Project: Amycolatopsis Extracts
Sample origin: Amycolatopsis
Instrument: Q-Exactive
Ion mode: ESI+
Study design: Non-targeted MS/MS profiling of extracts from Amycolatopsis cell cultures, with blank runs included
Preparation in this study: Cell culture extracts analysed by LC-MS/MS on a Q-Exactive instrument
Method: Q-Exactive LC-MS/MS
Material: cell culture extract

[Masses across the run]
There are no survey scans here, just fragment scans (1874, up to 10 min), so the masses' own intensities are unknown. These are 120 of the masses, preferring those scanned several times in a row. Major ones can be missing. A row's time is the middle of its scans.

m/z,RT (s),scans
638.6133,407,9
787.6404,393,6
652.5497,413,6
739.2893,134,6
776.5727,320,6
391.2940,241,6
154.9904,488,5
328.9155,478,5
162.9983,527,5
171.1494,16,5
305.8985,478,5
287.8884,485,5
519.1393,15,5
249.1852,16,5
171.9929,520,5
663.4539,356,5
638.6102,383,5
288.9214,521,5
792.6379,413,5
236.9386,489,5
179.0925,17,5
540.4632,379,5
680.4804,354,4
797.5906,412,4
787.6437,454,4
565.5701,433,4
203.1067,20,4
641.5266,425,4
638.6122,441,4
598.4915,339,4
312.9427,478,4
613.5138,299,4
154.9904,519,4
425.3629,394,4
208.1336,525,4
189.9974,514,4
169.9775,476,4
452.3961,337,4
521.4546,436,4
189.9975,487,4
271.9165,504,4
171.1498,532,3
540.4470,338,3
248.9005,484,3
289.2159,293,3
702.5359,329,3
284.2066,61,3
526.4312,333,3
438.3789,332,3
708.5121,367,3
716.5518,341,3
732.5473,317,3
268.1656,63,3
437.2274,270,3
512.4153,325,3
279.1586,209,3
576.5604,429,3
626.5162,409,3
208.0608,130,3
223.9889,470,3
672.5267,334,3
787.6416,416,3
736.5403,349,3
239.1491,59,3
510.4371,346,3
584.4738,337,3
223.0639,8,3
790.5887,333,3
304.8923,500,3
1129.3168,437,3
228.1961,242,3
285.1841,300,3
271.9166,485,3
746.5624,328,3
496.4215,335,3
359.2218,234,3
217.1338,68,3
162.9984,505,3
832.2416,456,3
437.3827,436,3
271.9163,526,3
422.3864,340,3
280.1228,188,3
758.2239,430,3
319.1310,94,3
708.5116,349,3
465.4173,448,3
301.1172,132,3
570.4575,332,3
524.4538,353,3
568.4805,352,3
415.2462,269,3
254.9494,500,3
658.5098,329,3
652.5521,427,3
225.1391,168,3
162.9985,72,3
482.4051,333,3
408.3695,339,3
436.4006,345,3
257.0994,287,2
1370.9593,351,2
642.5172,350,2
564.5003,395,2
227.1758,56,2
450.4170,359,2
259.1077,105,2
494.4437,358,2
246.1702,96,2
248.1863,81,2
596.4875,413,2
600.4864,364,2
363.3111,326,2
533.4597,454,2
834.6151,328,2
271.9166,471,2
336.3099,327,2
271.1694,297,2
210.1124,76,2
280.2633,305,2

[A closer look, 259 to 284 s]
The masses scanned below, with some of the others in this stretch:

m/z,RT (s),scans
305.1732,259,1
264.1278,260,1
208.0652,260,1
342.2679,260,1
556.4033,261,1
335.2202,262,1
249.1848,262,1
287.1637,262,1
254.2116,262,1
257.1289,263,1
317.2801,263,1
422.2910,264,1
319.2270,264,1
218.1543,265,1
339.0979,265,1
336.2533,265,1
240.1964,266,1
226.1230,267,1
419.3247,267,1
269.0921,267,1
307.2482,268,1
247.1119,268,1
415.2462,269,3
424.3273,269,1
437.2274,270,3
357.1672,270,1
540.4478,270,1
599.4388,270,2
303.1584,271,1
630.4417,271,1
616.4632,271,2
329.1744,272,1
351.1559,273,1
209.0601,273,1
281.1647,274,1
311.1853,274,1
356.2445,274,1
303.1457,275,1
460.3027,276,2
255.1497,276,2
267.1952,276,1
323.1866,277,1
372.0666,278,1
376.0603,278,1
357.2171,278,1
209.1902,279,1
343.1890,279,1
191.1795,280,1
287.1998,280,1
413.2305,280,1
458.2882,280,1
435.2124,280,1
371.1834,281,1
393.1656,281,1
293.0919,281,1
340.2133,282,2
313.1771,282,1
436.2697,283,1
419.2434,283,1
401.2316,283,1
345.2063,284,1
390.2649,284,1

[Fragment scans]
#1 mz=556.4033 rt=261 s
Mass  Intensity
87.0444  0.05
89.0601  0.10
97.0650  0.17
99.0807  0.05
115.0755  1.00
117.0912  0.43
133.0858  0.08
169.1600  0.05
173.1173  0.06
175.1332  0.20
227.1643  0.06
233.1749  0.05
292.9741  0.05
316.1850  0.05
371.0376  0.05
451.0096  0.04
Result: Likely formula C27H54O10 ([M+NH4]+, ion C27H58NO10+).
Peaks:
- 233.1749 C12H25O4+
- 227.1643 C13H23O3+
- 175.1332 C9H19O3+
- 173.1173 C9H17O3+
- 133.0858 C6H13O3+
- 117.0912 C6H13O2+
- 115.0755 C6H11O2+
- 99.0807 C6H11O+
- 97.0650 C6H9O+
- 89.0601 C4H9O2+
- 87.0444 C4H7O2+

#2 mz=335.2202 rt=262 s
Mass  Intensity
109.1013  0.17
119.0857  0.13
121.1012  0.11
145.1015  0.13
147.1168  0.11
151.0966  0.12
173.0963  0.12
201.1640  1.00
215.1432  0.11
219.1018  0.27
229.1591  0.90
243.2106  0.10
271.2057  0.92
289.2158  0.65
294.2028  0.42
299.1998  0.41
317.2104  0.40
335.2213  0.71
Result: Likely formula C20H30O4 ([M+H]+, ion C20H31O4+).
Peaks:
- 335.2213 C20H31O4+ precursor
- 317.2104 C20H29O3+
- 299.1998 C20H27O2+
- 289.2158 C19H29O2+
- 271.2057 C19H27O+
- 243.2106 C18H27+
- 229.1591 C16H21O+
- 219.1018 C13H15O3+
- 215.1432 C15H19O+
- 201.1640 C15H21+
- 173.0963 C12H13O+
- 151.0966 C6H15O4+
- 147.1168 C11H15+
- 145.1015 C11H13+
- 121.1012 C9H13+
- 119.0857 C9H11+
- 109.1013 C8H13+

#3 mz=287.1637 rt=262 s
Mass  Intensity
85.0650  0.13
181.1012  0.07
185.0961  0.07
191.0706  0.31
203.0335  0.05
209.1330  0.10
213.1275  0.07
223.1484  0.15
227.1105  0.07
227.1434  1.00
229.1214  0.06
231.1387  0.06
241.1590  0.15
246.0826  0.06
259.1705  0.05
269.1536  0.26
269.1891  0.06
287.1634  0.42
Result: The ion is C18H23O3+.
Peaks:
- 287.1634 C18H23O3+ precursor
- 269.1536 C18H21O2+
- 259.1705 C17H23O2+
- 241.1590 C17H21O+
- 231.1387 C15H19O2+
- 229.1214 C15H17O2+
- 227.1434 C16H19O+
- 223.1484 C17H19+
- 213.1275 C15H17O+
- 209.1330 C16H17+
- 191.0706 C11H11O3+
- 185.0961 C13H13O+
- 181.1012 C14H13+
- 85.0650 C5H9O+

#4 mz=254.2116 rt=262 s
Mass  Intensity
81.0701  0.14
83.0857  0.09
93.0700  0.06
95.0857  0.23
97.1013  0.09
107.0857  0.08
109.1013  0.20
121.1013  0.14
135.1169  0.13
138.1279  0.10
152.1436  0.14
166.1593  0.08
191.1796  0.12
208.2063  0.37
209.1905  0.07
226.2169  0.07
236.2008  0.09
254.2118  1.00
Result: The ion is C15H28NO2+.
Peaks:
- 254.2118 C15H28NO2+ precursor
- 236.2008 C15H26NO+
- 226.2169 C14H28NO+
- 209.1905 C14H25O+
- 208.2063 C14H26N+
- 191.1796 C14H23+
- 166.1593 C11H20N+
- 152.1436 C10H18N+
- 138.1279 C9H16N+
- 135.1169 C10H15+
- 121.1013 C9H13+
- 109.1013 C8H13+
- 107.0857 C8H11+
- 97.1013 C7H13+
- 95.0857 C7H11+
- 93.0700 C7H9+
- 83.0857 C6H11+
- 81.0701 C6H9+

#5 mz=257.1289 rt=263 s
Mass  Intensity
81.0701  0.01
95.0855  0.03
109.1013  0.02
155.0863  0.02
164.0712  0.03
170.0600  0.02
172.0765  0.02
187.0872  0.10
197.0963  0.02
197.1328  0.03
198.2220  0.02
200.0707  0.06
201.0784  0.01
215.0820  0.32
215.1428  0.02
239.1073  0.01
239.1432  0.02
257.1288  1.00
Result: Level 3: C15H16N2O2 | [M+H]+ | IPPD-Q or isomer | CC(C)NC1=CC(=O)C(Nc2ccccc2)=CC1=O.
Peaks:
- 257.1288 C15H17N2O2+ precursor
- 215.0820 C12H11N2O2+
- 200.0707 C12H10NO2+
- 187.0872 C11H11N2O+
- 172.0765 C11H10NO+
- 170.0600 C11H8NO+
- 164.0712 C9H10NO2+

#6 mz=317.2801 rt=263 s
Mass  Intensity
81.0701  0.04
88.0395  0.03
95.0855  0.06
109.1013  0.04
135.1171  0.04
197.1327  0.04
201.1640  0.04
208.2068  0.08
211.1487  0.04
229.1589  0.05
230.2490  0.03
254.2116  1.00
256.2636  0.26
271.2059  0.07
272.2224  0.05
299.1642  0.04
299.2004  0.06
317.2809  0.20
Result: The ion is C17H37N2O3+.
Peaks:
- 317.2809 C17H37N2O3+ precursor
- 272.2224 C15H30NO3+
- 256.2636 C16H34NO+
- 254.2116 C15H28NO2+
- 208.2068 C14H26N+
- 109.1013 C8H13+
- 95.0855 C7H11+

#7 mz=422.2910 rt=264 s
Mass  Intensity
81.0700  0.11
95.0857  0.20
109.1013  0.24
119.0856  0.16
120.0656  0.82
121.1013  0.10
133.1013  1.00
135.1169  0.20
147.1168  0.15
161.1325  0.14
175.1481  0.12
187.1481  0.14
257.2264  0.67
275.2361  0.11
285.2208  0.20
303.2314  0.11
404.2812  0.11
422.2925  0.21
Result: Likely formula C24H39NO5 ([M+H]+, ion C24H40NO5+).
Peaks:
- 422.2925 C24H40NO5+ precursor
- 404.2812 C24H38NO4+
- 303.2314 C20H31O2+
- 285.2208 C20H29O+
- 275.2361 C19H31O+
- 257.2264 C19H29+
- 187.1481 C14H19+
- 175.1481 C13H19+
- 161.1325 C12H17+
- 147.1168 C11H15+
- 135.1169 C10H15+
- 133.1013 C10H13+
- 121.1013 C9H13+
- 120.0656 C4H10NO3+
- 119.0856 C9H11+
- 109.1013 C8H13+
- 95.0857 C7H11+
- 81.0700 C6H9+

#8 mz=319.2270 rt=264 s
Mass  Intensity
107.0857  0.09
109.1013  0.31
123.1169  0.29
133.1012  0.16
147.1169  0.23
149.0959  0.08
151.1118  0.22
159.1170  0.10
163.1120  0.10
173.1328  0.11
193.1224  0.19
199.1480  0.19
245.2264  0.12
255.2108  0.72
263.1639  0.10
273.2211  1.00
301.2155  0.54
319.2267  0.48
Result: The ion is C20H31O3+. Likely class: Prenol lipids.
Peaks:
- 319.2267 C20H31O3+ precursor
- 301.2155 C20H29O2+
- 273.2211 C19H29O+
- 263.1639 C16H23O3+
- 255.2108 C19H27+
- 245.2264 C18H29+
- 199.1480 C15H19+
- 193.1224 C12H17O2+
- 173.1328 C13H17+
- 163.1120 C11H15O+
- 159.1170 C12H15+
- 151.1118 C10H15O+
- 149.0959 C10H13O+
- 147.1169 C11H15+
- 133.1012 C10H13+
- 123.1169 C9H15+
- 109.1013 C8H13+
- 107.0857 C8H11+

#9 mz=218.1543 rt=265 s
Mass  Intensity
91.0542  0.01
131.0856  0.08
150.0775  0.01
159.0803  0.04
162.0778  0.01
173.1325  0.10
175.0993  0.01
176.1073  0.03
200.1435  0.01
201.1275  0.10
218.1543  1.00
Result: Likely formula C14H19NO ([M+H]+, ion C14H20NO+).
Peaks:
- 218.1543 C14H20NO+ precursor
- 201.1275 C14H17O+
- 200.1435 C14H18N+
- 176.1073 C11H14NO+
- 173.1325 C13H17+
- 159.0803 C11H11O+
- 131.0856 C10H11+
- 91.0542 C7H7+
Structure candidates for C14H19NO [M+H]+, most likely first:
- 3,3-dimethyl-7-propan-2-yl-2,4-dihydroisoquinolin-1-one, CC(C)c1ccc2c(c1)C(=O)NC(C)(C)C2: 22%
- 3,3-di(propan-2-yl)-2H-isoindol-1-one, CC(C)C1(C(C)C)NC(=O)c2ccccc21: 7%
- not listed: 71%

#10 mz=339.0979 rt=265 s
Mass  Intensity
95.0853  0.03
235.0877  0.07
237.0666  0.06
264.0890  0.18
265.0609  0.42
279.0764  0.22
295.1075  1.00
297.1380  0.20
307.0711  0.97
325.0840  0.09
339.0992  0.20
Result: Best ion formula, uncertain: C18H15N2O5+.
Peaks:
- 339.0992 C18H15N2O5+ precursor
- 325.0840 C17H13N2O5+
- 307.0711 C17H11N2O4+
- 295.1075 C17H15N2O3+
- 279.0764 C16H11N2O3+
- 265.0609 C15H9N2O3+
- 264.0890 C16H12N2O2+•
- 237.0666 C14H9N2O2+
- 235.0877 C15H11N2O+

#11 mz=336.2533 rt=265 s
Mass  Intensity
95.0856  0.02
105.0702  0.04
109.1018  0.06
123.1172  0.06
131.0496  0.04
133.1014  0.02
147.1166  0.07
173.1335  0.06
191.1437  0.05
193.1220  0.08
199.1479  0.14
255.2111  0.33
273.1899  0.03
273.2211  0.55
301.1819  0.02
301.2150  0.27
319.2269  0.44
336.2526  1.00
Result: The ion is C20H34NO3+.
Peaks:
- 336.2526 C20H34NO3+ precursor
- 319.2269 C20H31O3+
- 301.2150 C20H29O2+
- 273.2211 C19H29O+
- 255.2111 C19H27+
- 193.1220 C12H17O2+
- 191.1437 C13H19O+
- 173.1335 C13H17+
- 147.1166 C11H15+
- 133.1014 C10H13+
- 131.0496 C9H7O+
- 123.1172 C9H15+
- 109.1018 C8H13+
- 105.0702 C8H9+

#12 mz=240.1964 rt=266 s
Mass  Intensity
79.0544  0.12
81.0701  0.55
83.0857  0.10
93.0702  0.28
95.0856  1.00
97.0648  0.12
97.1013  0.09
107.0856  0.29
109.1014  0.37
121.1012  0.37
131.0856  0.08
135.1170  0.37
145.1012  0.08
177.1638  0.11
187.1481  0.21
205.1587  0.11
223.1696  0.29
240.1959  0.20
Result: The ion is C14H26NO2+.
Peaks:
- 240.1959 C14H26NO2+ precursor
- 223.1696 C14H23O2+
- 205.1587 C14H21O+
- 187.1481 C14H19+
- 177.1638 C13H21+
- 145.1012 C11H13+
- 135.1170 C10H15+
- 131.0856 C10H11+
- 121.1012 C9H13+
- 109.1014 C8H13+
- 107.0856 C8H11+
- 97.1013 C7H13+
- 97.0648 C6H9O+
- 95.0856 C7H11+
- 93.0702 C7H9+
- 83.0857 C6H11+
- 81.0701 C6H9+
- 79.0544 C6H7+

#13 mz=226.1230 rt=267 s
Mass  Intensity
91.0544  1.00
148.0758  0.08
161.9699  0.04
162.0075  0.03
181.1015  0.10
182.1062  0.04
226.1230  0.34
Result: The ion is C15H16NO+.
Peaks:
- 226.1230 C15H16NO+ precursor
- 181.1015 C14H13+
- 148.0758 C9H10NO+
- 91.0544 C7H7+

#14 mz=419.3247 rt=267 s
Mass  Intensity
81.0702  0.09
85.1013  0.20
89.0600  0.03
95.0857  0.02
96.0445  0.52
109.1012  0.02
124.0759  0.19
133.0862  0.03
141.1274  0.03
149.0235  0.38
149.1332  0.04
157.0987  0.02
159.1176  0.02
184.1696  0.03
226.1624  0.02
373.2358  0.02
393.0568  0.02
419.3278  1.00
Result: Small ions: 149.1332 C11H17+, 133.0862 C6H13O3+, 89.0600 C4H9O2+, 85.1013 C6H13+, 81.0702 C6H9+. Formula: undetermined. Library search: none.

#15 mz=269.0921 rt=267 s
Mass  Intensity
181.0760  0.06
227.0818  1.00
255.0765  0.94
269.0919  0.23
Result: Likely formula C15H12N2O3 ([M+H]+, ion C15H13N2O3+).
Peaks:
- 269.0919 C15H13N2O3+ precursor
- 255.0765 C14H11N2O3+
- 227.0818 C13H11N2O2+
- 181.0760 C12H9N2+
Structure candidates for C15H12N2O3 [M+H]+, most likely first:
- COC(=O)c1cc2c([nH]c3ccccc32)c(C(C)=O)n1: 25%
- COC(=O)c1cc2c([nH]c3ccccc32)c(C=CO)n1 (in silico): 5%
- COC(=O)c1nc(C=O)c2[nH]c3ccccc3c2c1C: 5%
- not listed: 65%

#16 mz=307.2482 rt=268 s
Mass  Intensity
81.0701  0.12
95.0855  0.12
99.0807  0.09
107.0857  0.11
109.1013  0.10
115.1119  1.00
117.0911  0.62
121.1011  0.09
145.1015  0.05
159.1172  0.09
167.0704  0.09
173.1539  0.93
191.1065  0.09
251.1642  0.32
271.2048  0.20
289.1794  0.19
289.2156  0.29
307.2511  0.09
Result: Likely formula C16H34O5 ([M+H]+, ion C16H35O5+). Likely class: Organooxygen compounds.
Peaks:
- 307.2511 C16H35O5+ precursor
- 173.1539 C10H21O2+
- 159.1172 C12H15+
- 145.1015 C11H13+
- 121.1011 C9H13+
- 117.0911 C6H13O2+
- 115.1119 C7H15O+
- 109.1013 C8H13+
- 107.0857 C8H11+
- 99.0807 C6H11O+
- 95.0855 C7H11+
- 81.0701 C6H9+

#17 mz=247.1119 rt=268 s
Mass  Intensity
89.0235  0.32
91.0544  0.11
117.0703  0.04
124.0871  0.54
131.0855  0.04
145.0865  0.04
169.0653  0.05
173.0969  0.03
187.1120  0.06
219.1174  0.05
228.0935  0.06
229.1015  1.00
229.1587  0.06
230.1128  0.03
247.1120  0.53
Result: Likely formula C18H14O ([M+H]+, ion C18H15O+).
Peaks:
- 247.1120 C18H15O+ precursor
- 229.1015 C18H13+
- 219.1174 C17H15+
- 169.0653 C12H9O+
- 91.0544 C7H7+

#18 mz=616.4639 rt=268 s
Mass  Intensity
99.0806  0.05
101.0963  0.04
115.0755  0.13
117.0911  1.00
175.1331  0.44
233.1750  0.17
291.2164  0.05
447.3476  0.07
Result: PPG (10), CC(O)COC(C)COC(C)COC(C)COC(C)COC(C)COC(C)COC(C)COC(C)COC(C)CO or a close isomer (C30H62O11, [M+NH4]+).
Peaks:
- 291.2164 C15H31O5+
- 233.1750 C12H25O4+
- 175.1331 C9H19O3+
- 117.0911 C6H13O2+
- 115.0755 C6H11O2+
- 101.0963 C6H13O+
- 99.0806 C6H11O+
Structure candidates for C30H62O11 [M+NH4]+, most likely first:
- PPG (10), CC(O)COC(C)COC(C)COC(C)COC(C)COC(C)COC(C)COC(C)COC(C)COC(C)CO: 48%
- CC(O)COC(C)COC(C)COC(C)COC(C)COCC(C)OCC(C)OCC(C)OCC(C)OCC(C)O: 10%
- not listed: 42%

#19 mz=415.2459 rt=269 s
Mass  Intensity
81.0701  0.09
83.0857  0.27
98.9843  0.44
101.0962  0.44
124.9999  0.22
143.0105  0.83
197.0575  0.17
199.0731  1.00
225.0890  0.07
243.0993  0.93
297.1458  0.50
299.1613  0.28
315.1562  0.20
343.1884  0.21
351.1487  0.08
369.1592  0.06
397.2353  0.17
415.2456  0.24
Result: [M+H]+ of C18H39O8P; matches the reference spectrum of CCCCOCCOP(=O)(OCCOCCCC)OCCOCCC(C)O. A positional isomer or stereoisomer could give the same spectrum.
Peaks:
- 415.2456 C18H40O8P+ precursor
- 397.2353 C18H38O7P+
- 343.1884 C14H32O7P+
- 315.1562 C12H28O7P+
- 299.1613 C12H28O6P+
- 297.1458 C12H26O6P+
- 243.0993 C8H20O6P+
- 225.0890 C8H18O5P+
- 199.0731 C6H16O5P+
- 197.0575 C6H14O5P+
- 143.0105 C2H8O5P+
- 124.9999 C2H6O4P+
- 101.0962 C6H13O+
- 98.9843 H4O4P+
- 83.0857 C6H11+
- 81.0701 C6H9+

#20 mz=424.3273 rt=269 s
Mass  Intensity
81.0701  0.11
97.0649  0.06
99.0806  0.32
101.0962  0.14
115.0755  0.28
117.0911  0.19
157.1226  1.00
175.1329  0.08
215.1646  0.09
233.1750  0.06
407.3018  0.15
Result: Tentatively C=CCOCC(C)OCC(C)OCC(C)OCC(C)OCC(C)OCC(C)O (C21H42O7, [M+NH4]+).
Peaks:
- 407.3018 C21H43O7+
- 233.1750 C12H25O4+
- 215.1646 C12H23O3+
- 175.1329 C9H19O3+
- 157.1226 C9H17O2+
- 117.0911 C6H13O2+
- 115.0755 C6H11O2+
- 101.0962 C6H13O+
- 99.0806 C6H11O+
- 97.0649 C6H9O+
- 81.0701 C6H9+
Structure candidates for C21H42O7 [M+NH4]+, most likely first:
- C=CCOCC(C)OCC(C)OCC(C)OCC(C)OCC(C)OCC(C)O: 63%
- not listed: 37%

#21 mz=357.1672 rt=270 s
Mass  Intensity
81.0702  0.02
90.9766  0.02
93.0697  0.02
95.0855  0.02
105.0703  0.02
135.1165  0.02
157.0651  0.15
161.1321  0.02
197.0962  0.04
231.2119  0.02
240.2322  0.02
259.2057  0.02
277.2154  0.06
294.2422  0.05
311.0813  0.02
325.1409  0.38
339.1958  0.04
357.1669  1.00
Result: Best ion formula, uncertain: C19H26NaO5+.
Peaks:
- 357.1669 C19H26NaO5+ precursor
- 325.1409 C18H22NaO4+
- 197.0962 C14H13O+
- 161.1321 C12H17+
- 157.0651 C11H9O+
- 135.1165 C10H15+
- 95.0855 C7H11+
- 93.0697 C7H9+
- 81.0702 C6H9+

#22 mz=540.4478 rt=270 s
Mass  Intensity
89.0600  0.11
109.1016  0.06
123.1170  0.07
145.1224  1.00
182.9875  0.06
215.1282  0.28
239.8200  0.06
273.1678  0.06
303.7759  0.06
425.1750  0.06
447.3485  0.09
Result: Small ions: 123.1170 C9H15+, 109.1016 C8H13+, 89.0600 C4H9O2+. Formula: undetermined. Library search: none.

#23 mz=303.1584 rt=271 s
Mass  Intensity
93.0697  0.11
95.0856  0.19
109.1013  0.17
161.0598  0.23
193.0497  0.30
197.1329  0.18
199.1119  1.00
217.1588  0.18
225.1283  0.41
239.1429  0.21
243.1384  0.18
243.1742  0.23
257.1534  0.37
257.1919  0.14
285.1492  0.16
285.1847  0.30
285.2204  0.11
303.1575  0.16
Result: Best ion formula, uncertain: C18H23O4+.
Peaks:
- 303.1575 C18H23O4+ precursor
- 285.1492 C18H21O3+
- 257.1534 C17H21O2+
- 243.1384 C16H19O2+
- 239.1429 C17H19O+
- 225.1283 C16H17O+
- 217.1588 C15H21O+
- 199.1119 C14H15O+
- 197.1329 C15H17+
- 193.0497 C10H9O4+
- 161.0598 C10H9O2+
- 109.1013 C8H13+
- 95.0856 C7H11+
- 93.0697 C7H9+

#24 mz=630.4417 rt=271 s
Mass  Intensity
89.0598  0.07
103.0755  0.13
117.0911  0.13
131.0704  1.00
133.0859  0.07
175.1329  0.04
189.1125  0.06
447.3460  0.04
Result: Likely formula C30H60O12 ([M+NH4]+, ion C30H64NO12+).
Peaks:
- 189.1125 C9H17O4+
- 175.1329 C9H19O3+
- 133.0859 C6H13O3+
- 131.0704 C6H11O3+
- 117.0911 C6H13O2+
- 103.0755 C5H11O2+
- 89.0598 C4H9O2+
Structure candidates for C30H60O12 [M+NH4]+, most likely first:
- CC(O)COC(C)COC(C)COC(C)COC(C)COC(C)COC(C)COC(C)COC(C)COC(C)C(=O)O (in silico): 9%
- CC(O)COC(C)COC(C)COC(C)COC(C)COC(C)COC(C)COC(C)COC(C)COCCC(=O)O: 6%
- not listed: 85%

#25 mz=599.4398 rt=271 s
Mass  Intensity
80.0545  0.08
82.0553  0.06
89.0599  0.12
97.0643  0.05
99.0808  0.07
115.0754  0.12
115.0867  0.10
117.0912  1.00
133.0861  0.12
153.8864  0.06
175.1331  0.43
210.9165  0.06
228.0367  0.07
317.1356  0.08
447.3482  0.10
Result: Appears at about the same time as scan 18, and the two masses fit one molecule, C30H62O11, as [M+NH4]+ there and [M+H]+ here. PPG (10), CC(O)COC(C)COC(C)COC(C)COC(C)COC(C)COC(C)COC(C)COC(C)COC(C)CO or a close isomer (C30H62O11, [M+H]+).
Peaks:
- 175.1331 C9H19O3+
- 133.0861 C6H13O3+
- 117.0912 C6H13O2+
- 115.0754 C6H11O2+
- 99.0808 C6H11O+
- 97.0643 C6H9O+
- 89.0599 C4H9O2+
Structure candidates for C30H62O11 [M+H]+, most likely first:
- PPG (10), CC(O)COC(C)COC(C)COC(C)COC(C)COC(C)COC(C)COC(C)COC(C)COC(C)CO: 48%
- CC(O)COC(C)COC(C)COC(C)COC(C)COCC(C)OCC(C)OCC(C)OCC(C)OCC(C)O: 9%
- not listed: 43%

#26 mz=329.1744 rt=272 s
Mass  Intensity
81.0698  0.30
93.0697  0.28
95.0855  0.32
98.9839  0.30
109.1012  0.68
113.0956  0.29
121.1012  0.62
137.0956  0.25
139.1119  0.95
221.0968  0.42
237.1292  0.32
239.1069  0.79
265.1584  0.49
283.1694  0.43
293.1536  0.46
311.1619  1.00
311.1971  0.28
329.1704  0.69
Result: The ion is C20H25O4+.
Peaks:
- 293.1536 C20H21O2+
- 283.1694 C19H23O2+
- 265.1584 C19H21O+
- 239.1069 C16H15O2+
- 139.1119 C9H15O+
- 137.0956 C9H13O+
- 121.1012 C9H13+
- 113.0956 C7H13O+
- 109.1012 C8H13+
- 95.0855 C7H11+
- 93.0697 C7H9+
- 81.0698 C6H9+

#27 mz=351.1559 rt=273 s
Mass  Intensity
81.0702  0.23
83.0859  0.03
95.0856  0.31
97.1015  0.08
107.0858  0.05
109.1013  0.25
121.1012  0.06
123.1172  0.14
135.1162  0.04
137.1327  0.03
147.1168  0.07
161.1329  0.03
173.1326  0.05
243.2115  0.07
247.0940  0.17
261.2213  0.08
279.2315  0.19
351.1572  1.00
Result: The ion is C20H24NaO4+. This ion alone may not settle the call.
Peaks:
- 351.1572 C20H24NaO4+ precursor
- 247.0940 C12H16NaO4+
- 173.1326 C13H17+
- 161.1329 C12H17+
- 147.1168 C11H15+
- 137.1327 C10H17+
- 135.1162 C10H15+
- 123.1172 C9H15+
- 121.1012 C9H13+
- 109.1013 C8H13+
- 107.0858 C8H11+
- 97.1015 C7H13+
- 95.0856 C7H11+
- 83.0859 C6H11+
- 81.0702 C6H9+

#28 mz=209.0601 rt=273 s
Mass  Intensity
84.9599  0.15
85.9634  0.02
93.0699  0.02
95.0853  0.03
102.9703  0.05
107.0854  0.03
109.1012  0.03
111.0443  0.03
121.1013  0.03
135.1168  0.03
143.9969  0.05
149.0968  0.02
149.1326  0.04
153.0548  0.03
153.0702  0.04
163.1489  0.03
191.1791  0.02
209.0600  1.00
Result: Likely calcium adduct ion: CaC8H13N2O2+.

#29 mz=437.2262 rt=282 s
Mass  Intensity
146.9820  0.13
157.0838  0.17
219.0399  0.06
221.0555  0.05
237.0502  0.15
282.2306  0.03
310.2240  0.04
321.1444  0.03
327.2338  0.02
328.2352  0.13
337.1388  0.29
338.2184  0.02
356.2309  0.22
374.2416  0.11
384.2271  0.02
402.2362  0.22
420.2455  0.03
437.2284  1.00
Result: This mass peaks at the same time as that of scan 19, and together they fit one molecule, C18H39O8P, as [M+H]+ there and [M+Na]+ here. From this scan alone: Likely bis(2-butoxyethyl) 2-(3-hydroxybutoxy)ethyl phosphate, CCCCOCCOP(=O)(OCCOCCCC)OCCOCCC(C)O or a close isomer (C18H39O8P, [M+Na]+).
Peaks:
- 437.2284 C18H39NaO8P+ precursor
- 337.1388 C12H27NaO7P+
- 321.1444 C12H27NaO6P+
- 237.0502 C6H15NaO6P+
- 221.0555 C6H15NaO5P+
- 219.0399 C6H13NaO5P+
- 157.0838 C6H14NaO3+
- 146.9820 C2H5NaO4P+
Structure candidates for C18H39O8P [M+Na]+, most likely first:
- bis(2-butoxyethyl) 2-(3-hydroxybutoxy)ethyl phosphate, CCCCOCCOP(=O)(OCCOCCCC)OCCOCCC(C)O: 43%
- bis(2-butoxyethyl) 2-(4-hydroxybutoxy)ethyl phosphate, CCCCOCCOP(=O)(OCCOCCCC)OCCOCCCCO: 5%
- CCCCOCCOP(OCCOCCC(C)O)OCCOCC(O)CC (in silico): 3%
- not listed: 49%

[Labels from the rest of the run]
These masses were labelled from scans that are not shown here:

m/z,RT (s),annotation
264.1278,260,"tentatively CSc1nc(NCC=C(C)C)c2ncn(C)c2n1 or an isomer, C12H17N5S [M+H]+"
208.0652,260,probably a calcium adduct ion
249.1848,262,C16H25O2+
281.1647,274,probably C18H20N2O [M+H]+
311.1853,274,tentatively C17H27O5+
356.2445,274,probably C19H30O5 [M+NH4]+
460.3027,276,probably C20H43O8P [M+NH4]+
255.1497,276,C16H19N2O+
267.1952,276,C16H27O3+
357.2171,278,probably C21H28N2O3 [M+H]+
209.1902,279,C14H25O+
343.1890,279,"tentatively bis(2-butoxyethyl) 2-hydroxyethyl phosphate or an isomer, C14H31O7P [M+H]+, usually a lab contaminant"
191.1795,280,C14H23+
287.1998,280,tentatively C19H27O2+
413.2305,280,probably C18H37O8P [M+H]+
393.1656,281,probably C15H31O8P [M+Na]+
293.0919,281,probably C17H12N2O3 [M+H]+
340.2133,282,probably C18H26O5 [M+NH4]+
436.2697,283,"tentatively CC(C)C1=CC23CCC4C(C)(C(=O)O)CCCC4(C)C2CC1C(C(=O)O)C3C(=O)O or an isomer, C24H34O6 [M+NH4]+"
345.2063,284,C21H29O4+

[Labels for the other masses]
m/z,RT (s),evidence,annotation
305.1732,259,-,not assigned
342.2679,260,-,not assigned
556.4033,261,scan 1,probably C27H54O10 [M+NH4]+
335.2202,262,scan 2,probably C20H30O4 [M+H]+
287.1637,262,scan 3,C18H23O3+
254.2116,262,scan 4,C15H28NO2+
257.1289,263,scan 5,"tentatively IPPD-Q or an isomer, C15H16N2O2 [M+H]+, usually a lab contaminant"
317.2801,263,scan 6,C17H37N2O3+
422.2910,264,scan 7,probably C24H39NO5 [M+H]+
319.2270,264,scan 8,C20H31O3+
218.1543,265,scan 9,probably C14H19NO [M+H]+
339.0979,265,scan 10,tentatively C18H15N2O5+
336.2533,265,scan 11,C20H34NO3+
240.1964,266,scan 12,C14H26NO2+
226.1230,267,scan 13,C15H16NO+
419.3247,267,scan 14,not assigned
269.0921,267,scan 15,probably C15H12N2O3 [M+H]+
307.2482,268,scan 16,probably C16H34O5 [M+H]+
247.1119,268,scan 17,probably C18H14O [M+H]+
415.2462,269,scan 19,"putatively CCCCOCCOP(=O)(OCCOCCCC)OCCOCCC(C)O, C18H39O8P [M+H]+, usually a lab contaminant"
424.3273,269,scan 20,"tentatively C=CCOCC(C)OCC(C)OCC(C)OCC(C)OCC(C)OCC(C)O, C21H42O7 [M+NH4]+, usually a lab contaminant"
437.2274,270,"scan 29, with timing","likely bis(2-butoxyethyl) 2-(3-hydroxybutoxy)ethyl phosphate or an isomer, C18H39O8P [M+Na]+, usually a lab contaminant, though it may just be [M+Na]+ of the molecule that gives 415.2462 (putatively CCCCOCCOP(=O)(OCCOCCCC)OCCOCCC(C)O), usually a lab contaminant"
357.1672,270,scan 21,tentatively C19H26NaO5+
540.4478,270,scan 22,not assigned
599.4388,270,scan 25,"PPG (10) or an isomer, C30H62O11 [M+H]+, usually a lab contaminant"
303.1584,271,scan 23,tentatively C18H23O4+
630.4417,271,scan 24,probably C30H60O12 [M+NH4]+
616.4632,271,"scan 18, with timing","probably [M+NH4]+ of the molecule that gives 599.4388 (PPG (10) or an isomer), usually a lab contaminant"
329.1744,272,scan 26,C20H25O4+
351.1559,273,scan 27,probably C20H24NaO4+
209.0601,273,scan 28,probably a calcium adduct ion
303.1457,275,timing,probably [M+Na]+ of the molecule that gives 281.1647 (C18H20N2O)
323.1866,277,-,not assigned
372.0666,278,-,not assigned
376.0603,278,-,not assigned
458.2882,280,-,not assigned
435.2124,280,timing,probably [M+Na]+ of the molecule that gives 413.2305 (C18H37O8P)
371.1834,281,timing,probably [M+H]+ of the molecule that gives 393.1656 (C15H31O8P)
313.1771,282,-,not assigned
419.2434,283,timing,probably [M+H]+ of the molecule that gives 436.2697 (C24H34O6)
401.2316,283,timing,probably [M+H-H2O]+ of the molecule that gives 436.2697 (C24H34O6)
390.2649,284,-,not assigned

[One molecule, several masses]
- At 270 s, 2 masses probably come from one molecule, PPG (10) or an isomer (C30H62O11), usually a lab contaminant: 599.4388 [M+H]+ and 616.4632 [M+NH4]+.
- At 274 s, 2 masses probably come from one molecule, C18H20N2O: 281.1647 [M+H]+ and 303.1457 [M+Na]+.
- At 280 s, 2 masses probably come from one molecule, C18H37O8P: 413.2305 [M+H]+ and 435.2124 [M+Na]+.
- At 281 s, 2 masses probably come from one molecule, C15H31O8P: 393.1656 [M+Na]+ and 371.1834 [M+H]+.
- At 283 s, 3 masses probably come from one molecule, tentatively CC(C)C1=CC23CCC4C(C)(C(=O)O)CCCC4(C)C2CC1C(C(=O)O)C3C(=O)O or an isomer (C24H34O6): 436.2697 [M+NH4]+, 419.2434 [M+H]+ and 401.2316 [M+H-H2O]+.